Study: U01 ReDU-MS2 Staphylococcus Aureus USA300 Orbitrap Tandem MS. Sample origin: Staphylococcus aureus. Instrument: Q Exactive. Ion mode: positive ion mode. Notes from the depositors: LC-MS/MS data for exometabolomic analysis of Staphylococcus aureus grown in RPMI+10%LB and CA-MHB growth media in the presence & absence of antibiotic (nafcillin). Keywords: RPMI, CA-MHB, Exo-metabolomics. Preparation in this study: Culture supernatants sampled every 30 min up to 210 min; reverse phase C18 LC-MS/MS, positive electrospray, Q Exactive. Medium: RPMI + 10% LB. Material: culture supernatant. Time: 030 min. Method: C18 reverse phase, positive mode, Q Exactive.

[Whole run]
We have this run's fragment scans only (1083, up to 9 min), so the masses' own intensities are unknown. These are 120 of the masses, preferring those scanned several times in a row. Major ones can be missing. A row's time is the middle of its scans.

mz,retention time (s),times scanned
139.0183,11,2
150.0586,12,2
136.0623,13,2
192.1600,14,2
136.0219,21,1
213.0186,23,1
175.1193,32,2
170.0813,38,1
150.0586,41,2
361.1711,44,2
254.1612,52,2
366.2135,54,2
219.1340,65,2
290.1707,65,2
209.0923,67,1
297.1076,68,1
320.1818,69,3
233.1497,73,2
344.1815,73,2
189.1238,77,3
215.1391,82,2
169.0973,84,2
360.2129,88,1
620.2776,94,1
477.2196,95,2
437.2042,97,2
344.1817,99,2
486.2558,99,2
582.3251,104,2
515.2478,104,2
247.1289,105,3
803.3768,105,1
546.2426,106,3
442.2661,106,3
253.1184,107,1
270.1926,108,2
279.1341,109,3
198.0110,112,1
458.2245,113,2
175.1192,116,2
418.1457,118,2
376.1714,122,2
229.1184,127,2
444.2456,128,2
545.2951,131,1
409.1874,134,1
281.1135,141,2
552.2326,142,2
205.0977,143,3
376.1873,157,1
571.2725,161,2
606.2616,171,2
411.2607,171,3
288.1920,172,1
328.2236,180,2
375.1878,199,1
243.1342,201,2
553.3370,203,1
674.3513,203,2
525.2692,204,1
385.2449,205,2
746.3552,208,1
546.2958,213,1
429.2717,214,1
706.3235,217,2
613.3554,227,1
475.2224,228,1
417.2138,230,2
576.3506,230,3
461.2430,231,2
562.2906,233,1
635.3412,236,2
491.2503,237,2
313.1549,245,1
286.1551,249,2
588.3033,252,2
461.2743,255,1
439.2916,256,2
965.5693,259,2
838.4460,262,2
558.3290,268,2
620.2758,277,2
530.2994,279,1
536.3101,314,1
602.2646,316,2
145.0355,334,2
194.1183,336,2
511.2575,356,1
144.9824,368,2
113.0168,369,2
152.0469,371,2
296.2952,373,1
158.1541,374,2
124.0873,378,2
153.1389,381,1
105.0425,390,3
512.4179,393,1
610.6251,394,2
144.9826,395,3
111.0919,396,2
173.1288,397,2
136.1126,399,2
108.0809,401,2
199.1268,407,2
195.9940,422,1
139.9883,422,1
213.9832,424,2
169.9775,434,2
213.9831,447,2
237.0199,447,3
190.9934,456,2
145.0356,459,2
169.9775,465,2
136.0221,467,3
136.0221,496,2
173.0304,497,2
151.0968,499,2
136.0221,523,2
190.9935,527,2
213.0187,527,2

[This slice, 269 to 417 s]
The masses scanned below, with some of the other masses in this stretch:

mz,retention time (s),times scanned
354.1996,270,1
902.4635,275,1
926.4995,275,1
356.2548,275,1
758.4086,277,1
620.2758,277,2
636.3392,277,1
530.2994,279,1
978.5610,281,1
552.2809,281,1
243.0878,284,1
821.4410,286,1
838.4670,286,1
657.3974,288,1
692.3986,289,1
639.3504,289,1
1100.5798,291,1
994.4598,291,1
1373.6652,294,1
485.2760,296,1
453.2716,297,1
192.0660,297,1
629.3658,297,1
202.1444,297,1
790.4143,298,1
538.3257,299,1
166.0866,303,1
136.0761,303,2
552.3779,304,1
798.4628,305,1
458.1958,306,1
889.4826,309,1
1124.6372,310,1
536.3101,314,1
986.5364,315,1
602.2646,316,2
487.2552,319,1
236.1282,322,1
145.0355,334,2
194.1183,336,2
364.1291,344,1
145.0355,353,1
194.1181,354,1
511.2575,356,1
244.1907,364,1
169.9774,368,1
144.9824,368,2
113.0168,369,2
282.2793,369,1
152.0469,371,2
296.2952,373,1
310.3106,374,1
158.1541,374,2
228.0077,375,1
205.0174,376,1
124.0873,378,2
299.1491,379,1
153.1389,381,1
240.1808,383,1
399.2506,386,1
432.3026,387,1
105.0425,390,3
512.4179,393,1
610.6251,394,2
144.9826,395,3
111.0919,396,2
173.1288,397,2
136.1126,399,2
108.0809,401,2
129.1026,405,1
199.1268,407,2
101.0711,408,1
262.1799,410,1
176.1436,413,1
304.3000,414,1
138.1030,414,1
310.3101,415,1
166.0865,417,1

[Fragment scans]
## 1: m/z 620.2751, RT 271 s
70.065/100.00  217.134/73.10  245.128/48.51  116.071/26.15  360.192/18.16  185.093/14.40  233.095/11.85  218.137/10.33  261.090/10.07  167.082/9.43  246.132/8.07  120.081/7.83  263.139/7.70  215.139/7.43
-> C29H42N5O8S+; most likely C29H41N5O8S as [M+H]+. No structure assigned. Class: Polypeptides.
Peaks:
263.139 C14H19N2O3+
261.090 C10H17N2O4S+
245.128 C14H17N2O2+
233.095 C9H17N2O3S+
217.134 C13H17N2O+
215.139 C10H19N2O3+
185.093 C8H13N2O3+
167.082 C8H11N2O2+
120.081 C8H10N+
116.071 C5H10NO2+
70.065 C4H8N+
Possible structures for C29H41N5O8S [M+H]+ (probability):
23% CSCCC(NC(=O)C(N)CCC(=O)O)C(=O)N1CCCC1C(=O)NC(Cc1ccccc1)C(=O)N1CCCC1C(=O)O (in silico)
77% none of these

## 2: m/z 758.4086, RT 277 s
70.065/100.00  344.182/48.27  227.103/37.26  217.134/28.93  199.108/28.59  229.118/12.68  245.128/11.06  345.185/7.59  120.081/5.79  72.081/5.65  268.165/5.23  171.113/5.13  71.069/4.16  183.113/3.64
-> Composition C37H56N7O10+; not identified further. Class: Carboxylic acids and derivatives.
Peaks:
344.182 C15H26N3O6+
268.165 C13H22N3O3+
245.128 C14H17N2O2+
229.118 C10H17N2O4+
227.103 C10H15N2O4+
217.134 C13H17N2O+
199.108 C9H15N2O3+
171.113 C8H15N2O2+
120.081 C8H10N+
72.081 C4H10N+
70.065 C4H8N+

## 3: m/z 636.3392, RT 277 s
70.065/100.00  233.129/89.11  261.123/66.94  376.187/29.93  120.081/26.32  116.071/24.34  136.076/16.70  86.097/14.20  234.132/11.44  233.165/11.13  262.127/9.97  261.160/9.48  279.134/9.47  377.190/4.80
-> C34H46N5O7+; most likely C34H45N5O7 as [M+H]+. No structure assigned.
Peaks:
376.187 C19H26N3O5+
279.134 C14H19N2O4+
261.160 C15H21N2O2+
261.123 C14H17N2O3+
233.165 C14H21N2O+
233.129 C13H17N2O2+
136.076 C8H10NO+
120.081 C8H10N+
116.071 C5H10NO2+
86.097 C5H12N+
70.065 C4H8N+
Possible structures for C34H45N5O7 [M+H]+ (probability):
7% CCC(C)C(NC(=O)C(N)Cc1ccccc1)C(=O)N1CCCC1C(=O)NC(Cc1ccc(O)cc1)C(=O)N1CCCC1C(=O)O (in silico)
3% CC(C)CC(NC(=O)C(N)Cc1ccccc1)C(=O)N1CCCC1C(=O)NC(Cc1ccc(O)cc1)C(=O)N1CCCC1C(=O)O (in silico)
90% none of these

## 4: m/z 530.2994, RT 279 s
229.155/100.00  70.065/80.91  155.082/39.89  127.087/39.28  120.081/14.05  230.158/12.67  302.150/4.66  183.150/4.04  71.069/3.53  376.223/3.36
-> C27H40N5O6+; most likely C27H39N5O6 as [M+H]+. No structure assigned. Class: Polypeptides.
Peaks:
302.150 C16H20N3O3+
229.155 C11H21N2O3+
183.150 C10H19N2O+
155.082 C7H11N2O2+
127.087 C6H11N2O+
120.081 C8H10N+
70.065 C4H8N+
Possible structures for C27H39N5O6 [M+H]+ (probability):
49% CCC(C)C(NC(=O)C1CCCN1C(=O)C(Cc1ccccc1)NC(=O)C1CCCN1C(=O)CN)C(=O)O
21% CC(C)CC(NC(=O)C1CCCN1C(=O)C(Cc1ccccc1)NC(=O)C1CCCN1C(=O)CN)C(=O)O
30% none of these

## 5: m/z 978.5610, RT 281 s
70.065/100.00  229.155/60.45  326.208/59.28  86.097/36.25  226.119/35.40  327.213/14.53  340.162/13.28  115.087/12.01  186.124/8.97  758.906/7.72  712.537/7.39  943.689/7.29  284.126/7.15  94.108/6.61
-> Best ion formula, uncertain: C45H76N11O13+.
Peaks:
326.208 C16H28N3O4+
229.155 C11H21N2O3+
226.119 C10H16N3O3+
186.124 C8H16N3O2+
115.087 C5H11N2O+
86.097 C5H12N+
70.065 C4H8N+

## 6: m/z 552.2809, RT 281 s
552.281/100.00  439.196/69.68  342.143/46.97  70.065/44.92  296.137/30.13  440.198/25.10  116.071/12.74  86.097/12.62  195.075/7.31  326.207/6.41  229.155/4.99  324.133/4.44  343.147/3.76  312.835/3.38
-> Comes out with scan 4, and the two masses fit one molecule, C27H39N5O6, as [M+H]+ there and [M+Na]+ here. [M+Na]+ of C27H39N5O6; a weak lead is CCC(C)C(NC(=O)C1CCCN1C(=O)C(Cc1ccccc1)NC(=O)C1CCCN1C(=O)CN)C(=O)O or something close to it.
Peaks:
552.281 C27H39N5NaO6+ precursor
439.196 C21H28N4NaO5+ loss of C6H11NO
326.207 C14H29N3NaO4+
324.133 C16H19N3NaO3+
229.155 C11H21N2O3+
195.075 C7H12N2NaO3+
116.071 C5H10NO2+
86.097 C5H12N+
70.065 C4H8N+
Possible structures for C27H39N5O6 [M+Na]+ (probability):
6% CC(C)CC(NC(=O)C1CCCN1C(=O)C(Cc1ccccc1)NC(=O)C1CCCN1C(=O)CN)C(=O)O
6% CCC(C)C(NC(=O)C1CCCN1C(=O)C(Cc1ccccc1)NC(=O)C1CCCN1C(=O)CN)C(=O)O
5% CCC(C)C(NC(=O)C1CCCN1C(=O)C(Cc1ccccc1)NC(=O)CNC(=O)C1CCCN1)C(=O)O (in silico)
83% none of these

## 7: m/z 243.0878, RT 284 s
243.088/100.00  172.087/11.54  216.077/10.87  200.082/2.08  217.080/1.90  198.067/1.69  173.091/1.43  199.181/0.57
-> [M+H]+, C12H10N4O2, Cc1cc2nc3[nH]c(=O)[nH]c(=O)c3nc2cc1C, lumichrome [level 2]. Class: Pteridines and derivatives.
Peaks:
243.088 C12H11N4O2+ precursor
216.077 C11H10N3O2+ loss of HCN
200.082 C11H10N3O+ loss of HNCO
198.067 C11H8N3O+ loss of CH3NO
172.087 C10H10N3+ loss of C2HNO2

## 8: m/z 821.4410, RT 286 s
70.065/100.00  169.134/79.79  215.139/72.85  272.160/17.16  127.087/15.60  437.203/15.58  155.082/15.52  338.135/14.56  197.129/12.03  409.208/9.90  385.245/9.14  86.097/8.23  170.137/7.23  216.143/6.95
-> C38H61N8O12+; most likely C38H60N8O12 as [M+H]+. No structure assigned. Class: Polypeptides.
Peaks:
338.135 C15H20N3O6+
272.160 C12H22N3O4+
215.139 C10H19N2O3+
197.129 C10H17N2O2+
169.134 C9H17N2O+
155.082 C7H11N2O2+
127.087 C6H11N2O+
86.097 C5H12N+
70.065 C4H8N+
Possible structures for C38H60N8O12 [M+H]+ (probability):
19% CC(C)CC(NC(=O)C(NC(=O)C1CCCN1C(=O)C(CCC(=O)O)NC(=O)C1CCC(=O)N1)C(C)C)C(=O)NCC(=O)N1CCCC1C(=O)NC(C(=O)O)C(C)C (in silico)
81% none of these

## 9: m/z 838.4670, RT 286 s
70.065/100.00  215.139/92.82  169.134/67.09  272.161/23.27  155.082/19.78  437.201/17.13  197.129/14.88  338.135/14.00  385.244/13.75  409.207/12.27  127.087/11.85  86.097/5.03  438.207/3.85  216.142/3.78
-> Appears at about the same time as scan 8, and the two masses fit one molecule, C38H60N8O12, as [M+H]+ there and [M+NH4]+ here. That would make the ion C38H64N9O12+.
Peaks:
409.207 C18H33O10+
338.135 C15H20N3O6+
272.161 C12H22N3O4+
215.139 C10H19N2O3+
197.129 C10H17N2O2+
169.134 C9H17N2O+
155.082 C7H11N2O2+
127.087 C6H11N2O+
86.097 C5H12N+
70.065 C4H8N+
Possible structures for C38H60N8O12 [M+NH4]+ (probability):
21% CC(C)CC(NC(=O)C(NC(=O)C1CCCN1C(=O)C(CCC(=O)O)NC(=O)C1CCC(=O)N1)C(C)C)C(=O)NCC(=O)N1CCCC1C(=O)NC(C(=O)O)C(C)C (in silico)
79% none of these

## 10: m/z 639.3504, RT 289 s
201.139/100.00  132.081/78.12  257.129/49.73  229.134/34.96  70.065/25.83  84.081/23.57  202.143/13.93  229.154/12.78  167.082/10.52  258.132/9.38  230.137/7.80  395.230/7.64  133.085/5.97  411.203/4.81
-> C33H47N6O7+; most likely C33H46N6O7 as [M+H]+. No structure assigned.
Peaks:
411.203 C22H27N4O4+
395.230 C19H31N4O5+
257.129 C15H17N2O2+
229.154 C11H21N2O3+
229.134 C14H17N2O+
201.139 C13H17N2+
167.082 C8H11N2O2+
132.081 C9H10N+
84.081 C5H10N+
70.065 C4H8N+

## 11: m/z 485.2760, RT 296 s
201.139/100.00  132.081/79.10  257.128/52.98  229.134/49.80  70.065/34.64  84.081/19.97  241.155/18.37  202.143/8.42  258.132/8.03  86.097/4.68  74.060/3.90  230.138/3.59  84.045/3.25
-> Composition C26H37N4O5+; not identified further. Class: Carboxylic acids and derivatives.
Peaks:
257.128 C15H17N2O2+
241.155 C12H21N2O3+
229.134 C14H17N2O+
201.139 C13H17N2+
132.081 C9H10N+
86.097 C5H12N+
84.081 C5H10N+
70.065 C4H8N+

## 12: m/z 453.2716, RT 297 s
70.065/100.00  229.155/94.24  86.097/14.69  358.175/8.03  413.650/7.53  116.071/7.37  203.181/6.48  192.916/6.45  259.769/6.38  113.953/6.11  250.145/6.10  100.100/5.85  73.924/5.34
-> C22H37N4O6+; most likely C22H36N4O6 as [M+H]+. No structure assigned.
Peaks:
229.155 C11H21N2O3+
116.071 C5H10NO2+
86.097 C5H12N+
70.065 C4H8N+

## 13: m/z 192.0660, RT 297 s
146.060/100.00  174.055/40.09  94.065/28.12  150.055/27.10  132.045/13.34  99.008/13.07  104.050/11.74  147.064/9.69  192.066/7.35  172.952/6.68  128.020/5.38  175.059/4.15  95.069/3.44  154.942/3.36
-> C10H10NO3+; most likely C10H9NO3 as [M+H]+. No structure assigned.
Peaks:
192.066 C10H10NO3+ precursor
174.055 C10H8NO2+ loss of H2O
150.055 C8H8NO2+ loss of C2H2O
146.060 C9H8NO+ loss of CH2O2
132.045 C8H6NO+ loss of C2H4O2
104.050 C7H6N+ loss of C3H4O3
99.008 C4H3O3+ loss of C6H7N
94.065 C6H8N+ loss of C4H2O3

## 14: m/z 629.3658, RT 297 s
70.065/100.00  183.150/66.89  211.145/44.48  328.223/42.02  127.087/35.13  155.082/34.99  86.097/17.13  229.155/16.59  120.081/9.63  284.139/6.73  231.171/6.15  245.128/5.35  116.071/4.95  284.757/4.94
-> C32H49N6O7+; most likely C32H48N6O7 as [M+H]+. No structure assigned. Class: Polypeptides.
Peaks:
328.223 C16H30N3O4+
284.139 C16H18N3O2+
245.128 C14H17N2O2+
231.171 C11H23N2O3+
229.155 C11H21N2O3+
211.145 C11H19N2O2+
183.150 C10H19N2O+
155.082 C7H11N2O2+
127.087 C6H11N2O+
120.081 C8H10N+
116.071 C5H10NO2+
86.097 C5H12N+
70.065 C4H8N+
Possible structures for C32H48N6O7 [M+H]+ (probability):
44% CCC(C)C(NC(=O)C1CCCN1C(=O)C(Cc1ccccc1)NC(=O)C1CCCN1C(=O)CN)C(=O)NC(C(=O)O)C(C)C
7% CC(C)CC(NC(=O)C1CCCN1C(=O)C(Cc1ccccc1)NC(=O)C1CCCN1C(=O)CN)C(=O)NC(C(=O)O)C(C)C (in silico)
49% none of these

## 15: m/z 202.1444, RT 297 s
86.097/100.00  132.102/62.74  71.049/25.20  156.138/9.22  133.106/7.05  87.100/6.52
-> C10H20NO3+; most likely C10H19NO3 as [M+H]+. No structure assigned. Class: Carboxylic acids and derivatives.
Peaks:
156.138 C9H18NO+ loss of CH2O2
132.102 C6H14NO2+ loss of C4H6O
86.097 C5H12N+ loss of C5H8O3
71.049 C4H7O+ loss of C6H13NO2

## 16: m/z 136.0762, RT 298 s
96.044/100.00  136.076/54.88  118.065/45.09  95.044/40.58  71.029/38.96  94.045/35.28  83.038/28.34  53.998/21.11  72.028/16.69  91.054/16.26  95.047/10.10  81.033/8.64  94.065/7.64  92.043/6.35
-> Composition C8H10NO+; not identified further.
Peaks:
136.076 C8H10NO+ precursor
118.065 C8H8N+ loss of H2O
96.044 C5H6NO+ loss of C3H4
94.065 C6H8N+ loss of C2H2O
91.054 C7H7+ loss of CH3NO
81.033 C5H5O+ loss of C3H5N
53.998 C2NO+ loss of C6H10

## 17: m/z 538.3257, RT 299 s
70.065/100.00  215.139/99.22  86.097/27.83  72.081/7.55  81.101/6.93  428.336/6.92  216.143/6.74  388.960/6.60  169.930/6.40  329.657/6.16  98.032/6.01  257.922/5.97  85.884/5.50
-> C26H44N5O7+; most likely C26H43N5O7 as [M+H]+. No structure assigned. Class: Polypeptides.
Peaks:
215.139 C10H19N2O3+
86.097 C5H12N+
72.081 C4H10N+
70.065 C4H8N+

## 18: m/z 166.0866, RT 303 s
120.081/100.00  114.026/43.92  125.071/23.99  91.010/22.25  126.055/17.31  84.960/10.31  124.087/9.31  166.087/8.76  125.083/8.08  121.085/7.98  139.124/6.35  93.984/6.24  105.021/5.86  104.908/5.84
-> C9H12NO2+; most likely C9H11NO2 as [M+H]+. No structure assigned.
Peaks:
166.087 C9H12NO2+ precursor
126.055 C6H8NO2+ loss of C3H4
120.081 C8H10N+ loss of CH2O2

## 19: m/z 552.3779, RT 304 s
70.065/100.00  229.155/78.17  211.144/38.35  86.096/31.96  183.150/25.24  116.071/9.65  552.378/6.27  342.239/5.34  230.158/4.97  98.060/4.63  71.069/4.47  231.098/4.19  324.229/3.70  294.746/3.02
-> C28H50N5O6+; most likely C28H49N5O6 as [M+H]+. No structure assigned. Class: Carboxylic acids and derivatives.
Peaks:
552.378 C28H50N5O6+ precursor
342.239 C17H32N3O4+
231.098 C9H15N2O5+
229.155 C11H21N2O3+
211.144 C11H19N2O2+
183.150 C10H19N2O+
116.071 C5H10NO2+
98.060 C5H8NO+
86.096 C5H12N+
70.065 C4H8N+
Possible structures for C28H49N5O6 [M+H]+ (probability):
22% CC(C)CC(N)C(=O)N1CCCC1C(=O)NC(CC(C)C)C(=O)N1CCCC1C(=O)NC(CC(C)C)C(=O)O
14% CCC(C)C(N)C(=O)N1CCCC1C(=O)NC(C(=O)N1CCCC1C(=O)NC(C(=O)O)C(C)CC)C(C)CC (in silico)
64% none of these

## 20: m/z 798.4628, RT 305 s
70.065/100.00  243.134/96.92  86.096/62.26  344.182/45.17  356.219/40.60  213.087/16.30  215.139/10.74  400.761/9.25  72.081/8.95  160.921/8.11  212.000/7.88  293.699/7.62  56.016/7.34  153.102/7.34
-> Fragments with one fitting formula: 86.096 C5H12N+, 72.081 C4H10N+, 70.065 C4H8N+. Commonly read as 86.096 (leucine or isoleucine immonium), 70.065 (proline immonium), though other structures fit.

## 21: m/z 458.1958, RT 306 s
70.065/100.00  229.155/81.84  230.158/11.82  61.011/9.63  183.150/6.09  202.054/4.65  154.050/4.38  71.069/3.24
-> Composition C20H32N3O7S+; not identified further. Class: Carboxylic acids and derivatives.
Peaks:
229.155 C11H21N2O3+
202.054 C8H12NO3S+
183.150 C10H19N2O+
154.050 C7H8NO3+
70.065 C4H8N+
61.011 C2H5S+

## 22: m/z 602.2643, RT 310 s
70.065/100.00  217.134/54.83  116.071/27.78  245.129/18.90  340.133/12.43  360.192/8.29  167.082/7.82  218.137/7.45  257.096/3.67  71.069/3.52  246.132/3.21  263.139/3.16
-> C29H40N5O7S+; most likely C29H39N5O7S as [M+H]+. No structure assigned. Class: Polypeptides.
Peaks:
340.133 C15H22N3O4S+
245.129 C14H17N2O2+
217.134 C13H17N2O+
167.082 C8H11N2O2+
116.071 C5H10NO2+
70.065 C4H8N+
Possible structures for C29H39N5O7S [M+H]+ (probability):
21% CSCCC(NC(=O)C1CCC(=O)N1)C(=O)N1CCCC1C(=O)NC(Cc1ccccc1)C(=O)N1CCCC1C(=O)O (in silico)
79% none of these

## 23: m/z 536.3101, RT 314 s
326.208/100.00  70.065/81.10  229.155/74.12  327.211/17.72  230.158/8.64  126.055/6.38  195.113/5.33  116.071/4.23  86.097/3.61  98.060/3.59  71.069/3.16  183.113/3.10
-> C26H42N5O7+; most likely C26H41N5O7 as [M+H]+. No structure assigned. Class: Polypeptides.
Peaks:
326.208 C16H28N3O4+
229.155 C11H21N2O3+
195.113 C10H15N2O2+
126.055 C6H8NO2+
116.071 C5H10NO2+
70.065 C4H8N+
Possible structures for C26H41N5O7 [M+H]+ (probability):
8% CC(C)CC(NC(=O)C1CCCN1C(=O)C1CCCN1C(=O)C(NC(=O)C1CCC(=O)N1)C(C)C)C(=O)O (in silico)
5% CCC(C)C(NC(=O)C1CCCN1C(=O)C1CCCN1C(=O)C(NC(=O)C1CCC(=O)N1)C(C)C)C(=O)O (in silico)
87% none of these

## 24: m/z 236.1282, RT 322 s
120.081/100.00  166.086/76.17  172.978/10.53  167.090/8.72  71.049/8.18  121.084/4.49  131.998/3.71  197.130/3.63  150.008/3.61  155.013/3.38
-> Neutral formula C13H17NO3 ([M+H]+); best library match Phe-C4:0, SMILES C(=O)(O)C(Cc1ccccc1)NC(=O)CCC.
Peaks:
166.086 C9H12NO2+ from *NC(Cc1ccccc1)C(=O)O
120.081 C8H10N+ phenylalanine immonium
71.049 C4H7O+ from *C(=O)CCC

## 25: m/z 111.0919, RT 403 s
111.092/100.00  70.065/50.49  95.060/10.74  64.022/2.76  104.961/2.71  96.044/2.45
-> Composition C6H11N2+; not identified further.
Peaks:
111.092 C6H11N2+ precursor
95.060 C5H7N2+ loss of CH4
70.065 C4H8N+ loss of C2H3N

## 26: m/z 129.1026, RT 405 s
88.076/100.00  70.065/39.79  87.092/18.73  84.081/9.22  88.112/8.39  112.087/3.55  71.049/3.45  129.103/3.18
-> Composition C6H13N2O+; not identified further.
Peaks:
129.103 C6H13N2O+ precursor
88.076 C4H10NO+ loss of C2H3N
87.092 C4H11N2+ loss of C2H2O
84.081 C5H10N+ loss of CH3NO
70.065 C4H8N+ loss of C2H5NO

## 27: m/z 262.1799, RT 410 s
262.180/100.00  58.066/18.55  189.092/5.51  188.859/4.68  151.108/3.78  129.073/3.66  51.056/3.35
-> Composition C16H24NO2+; not identified further.
Peaks:
262.180 C16H24NO2+ precursor
189.092 C12H13O2+ loss of C4H11N
58.066 C3H8N+
Possible structures for C16H25NO3 [M+H-H2O]+ (probability):
28% Axomadol, COc1cccc(C2(O)CC(O)CCC2CN(C)C)c1
72% none of these

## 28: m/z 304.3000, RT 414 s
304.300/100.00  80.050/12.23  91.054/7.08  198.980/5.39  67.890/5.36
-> Composition C21H38N+; not identified further. Class: Pyridines and derivatives.
Peaks:
304.300 C21H38N+ precursor
91.054 C7H7+
80.050 C5H6N+

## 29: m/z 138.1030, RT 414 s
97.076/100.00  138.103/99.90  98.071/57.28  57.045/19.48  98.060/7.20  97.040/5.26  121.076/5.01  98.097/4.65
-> Composition C7H12N3+; not identified further.
Peaks:
138.103 C7H12N3+ precursor
121.076 C7H9N2+ loss of NH3
98.097 C6H12N+ loss of CN2
98.071 C4H8N3+ loss of C3H4
97.076 C5H9N2+ loss of C2H3N
57.045 C2H5N2+ loss of C5H7N

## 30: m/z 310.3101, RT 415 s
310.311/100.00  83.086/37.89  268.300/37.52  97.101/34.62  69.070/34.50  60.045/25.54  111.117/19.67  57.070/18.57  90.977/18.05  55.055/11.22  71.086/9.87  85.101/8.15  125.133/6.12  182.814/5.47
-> Composition C20H40NO+; not identified further.
Peaks:
310.311 C20H40NO+ precursor
268.300 C18H38N+ loss of C2H2O
125.133 C9H17+ loss of C11H23NO
111.117 C8H15+ loss of C12H25NO
97.101 C7H13+
85.101 C6H13+
83.086 C6H11+
71.086 C5H11+
69.070 C5H9+
60.045 C2H6NO+
57.070 C4H9+
55.055 C4H7+

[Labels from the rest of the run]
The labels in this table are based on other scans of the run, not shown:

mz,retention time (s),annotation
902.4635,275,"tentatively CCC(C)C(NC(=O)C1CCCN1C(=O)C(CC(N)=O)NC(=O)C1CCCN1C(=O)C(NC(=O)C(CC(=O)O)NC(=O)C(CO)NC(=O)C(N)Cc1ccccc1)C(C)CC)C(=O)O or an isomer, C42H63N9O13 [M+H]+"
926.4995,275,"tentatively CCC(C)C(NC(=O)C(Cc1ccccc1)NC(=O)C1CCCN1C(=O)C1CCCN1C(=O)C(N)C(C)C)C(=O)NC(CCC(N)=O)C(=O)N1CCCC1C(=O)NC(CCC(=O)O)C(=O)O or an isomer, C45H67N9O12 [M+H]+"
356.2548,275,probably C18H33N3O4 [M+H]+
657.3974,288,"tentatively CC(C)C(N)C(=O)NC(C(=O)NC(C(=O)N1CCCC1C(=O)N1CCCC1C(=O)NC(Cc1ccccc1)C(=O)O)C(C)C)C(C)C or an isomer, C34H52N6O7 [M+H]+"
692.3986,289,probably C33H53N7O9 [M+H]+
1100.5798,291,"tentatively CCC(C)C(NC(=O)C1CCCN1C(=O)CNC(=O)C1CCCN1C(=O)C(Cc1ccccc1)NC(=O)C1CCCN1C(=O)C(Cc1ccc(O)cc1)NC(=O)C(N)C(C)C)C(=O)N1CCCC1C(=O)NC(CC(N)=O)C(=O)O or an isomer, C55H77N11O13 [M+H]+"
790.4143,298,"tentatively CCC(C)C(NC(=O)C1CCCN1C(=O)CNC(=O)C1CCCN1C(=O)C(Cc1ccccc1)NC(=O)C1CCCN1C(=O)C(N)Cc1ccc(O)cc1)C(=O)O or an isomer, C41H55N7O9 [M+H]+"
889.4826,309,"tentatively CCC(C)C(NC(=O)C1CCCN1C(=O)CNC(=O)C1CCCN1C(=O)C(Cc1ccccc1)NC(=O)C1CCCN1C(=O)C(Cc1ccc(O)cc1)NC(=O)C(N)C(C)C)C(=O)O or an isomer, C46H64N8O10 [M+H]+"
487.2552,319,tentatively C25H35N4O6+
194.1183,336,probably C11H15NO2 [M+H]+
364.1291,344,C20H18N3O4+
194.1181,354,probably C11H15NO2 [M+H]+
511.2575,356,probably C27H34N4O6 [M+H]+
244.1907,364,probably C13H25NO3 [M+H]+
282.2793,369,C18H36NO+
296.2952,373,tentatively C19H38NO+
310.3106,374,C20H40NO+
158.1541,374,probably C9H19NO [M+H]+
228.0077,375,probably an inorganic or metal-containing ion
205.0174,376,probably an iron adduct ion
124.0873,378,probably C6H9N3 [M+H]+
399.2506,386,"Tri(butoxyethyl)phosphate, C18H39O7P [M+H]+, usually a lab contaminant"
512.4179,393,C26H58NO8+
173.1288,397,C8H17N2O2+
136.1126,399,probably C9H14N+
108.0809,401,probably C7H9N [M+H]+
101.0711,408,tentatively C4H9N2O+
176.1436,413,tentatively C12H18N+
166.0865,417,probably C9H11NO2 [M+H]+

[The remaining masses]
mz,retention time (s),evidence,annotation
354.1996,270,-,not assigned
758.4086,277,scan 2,C37H56N7O10+
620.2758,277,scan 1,probably C29H41N5O8S [M+H]+
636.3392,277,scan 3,probably C34H45N5O7 [M+H]+
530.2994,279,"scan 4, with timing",probably [M+H]+ of the molecule that gives 552.2809 (C27H39N5O6)
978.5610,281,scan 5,tentatively C45H76N11O13+
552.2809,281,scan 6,"tentatively CCC(C)C(NC(=O)C1CCCN1C(=O)C(Cc1ccccc1)NC(=O)C1CCCN1C(=O)CN)C(=O)O or an isomer, C27H39N5O6 [M+Na]+"
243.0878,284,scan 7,"putatively lumichrome, C12H10N4O2 [M+H]+"
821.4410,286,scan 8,probably C38H60N8O12 [M+H]+
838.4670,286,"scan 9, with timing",probably [M+NH4]+ of the molecule that gives 821.4410 (C38H60N8O12)
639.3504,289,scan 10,probably C33H46N6O7 [M+H]+
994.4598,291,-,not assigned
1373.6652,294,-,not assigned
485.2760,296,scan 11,C26H37N4O5+
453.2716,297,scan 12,probably C22H36N4O6 [M+H]+
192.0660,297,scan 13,probably C10H9NO3 [M+H]+
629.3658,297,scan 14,probably C32H48N6O7 [M+H]+
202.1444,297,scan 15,probably C10H19NO3 [M+H]+
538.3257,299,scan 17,probably C26H43N5O7 [M+H]+
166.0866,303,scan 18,probably C9H11NO2 [M+H]+
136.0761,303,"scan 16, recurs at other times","C8H10NO+ (perhaps background, or a peak's tail)"
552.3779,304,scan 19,probably C28H49N5O6 [M+H]+
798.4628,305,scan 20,not assigned
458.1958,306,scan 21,C20H32N3O7S+
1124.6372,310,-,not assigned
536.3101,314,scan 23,probably C26H41N5O7 [M+H]+
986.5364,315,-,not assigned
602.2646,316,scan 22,probably C29H39N5O7S [M+H]+
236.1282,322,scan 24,"putatively Phe-C4:0, C13H17NO3 [M+H]+"
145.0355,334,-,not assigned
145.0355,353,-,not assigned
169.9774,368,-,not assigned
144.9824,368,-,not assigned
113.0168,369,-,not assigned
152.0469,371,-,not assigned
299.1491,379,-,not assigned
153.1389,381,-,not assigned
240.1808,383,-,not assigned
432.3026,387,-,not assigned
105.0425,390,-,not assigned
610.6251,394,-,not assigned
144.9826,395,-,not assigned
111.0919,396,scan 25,C6H11N2+
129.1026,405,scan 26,C6H13N2O+
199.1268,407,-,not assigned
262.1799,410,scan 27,C16H24NO2+
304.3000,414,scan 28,C21H38N+
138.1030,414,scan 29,C7H12N3+
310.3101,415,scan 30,C20H40NO+

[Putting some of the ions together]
- At 281 s, 2 masses probably come from one molecule, tentatively CCC(C)C(NC(=O)C1CCCN1C(=O)C(Cc1ccccc1)NC(=O)C1CCCN1C(=O)CN)C(=O)O or an isomer (C27H39N5O6): 552.2809 [M+Na]+ and 530.2994 [M+H]+.
- At 286 s, 2 masses probably come from one molecule, C38H60N8O12: 821.4410 [M+H]+ and 838.4670 [M+NH4]+.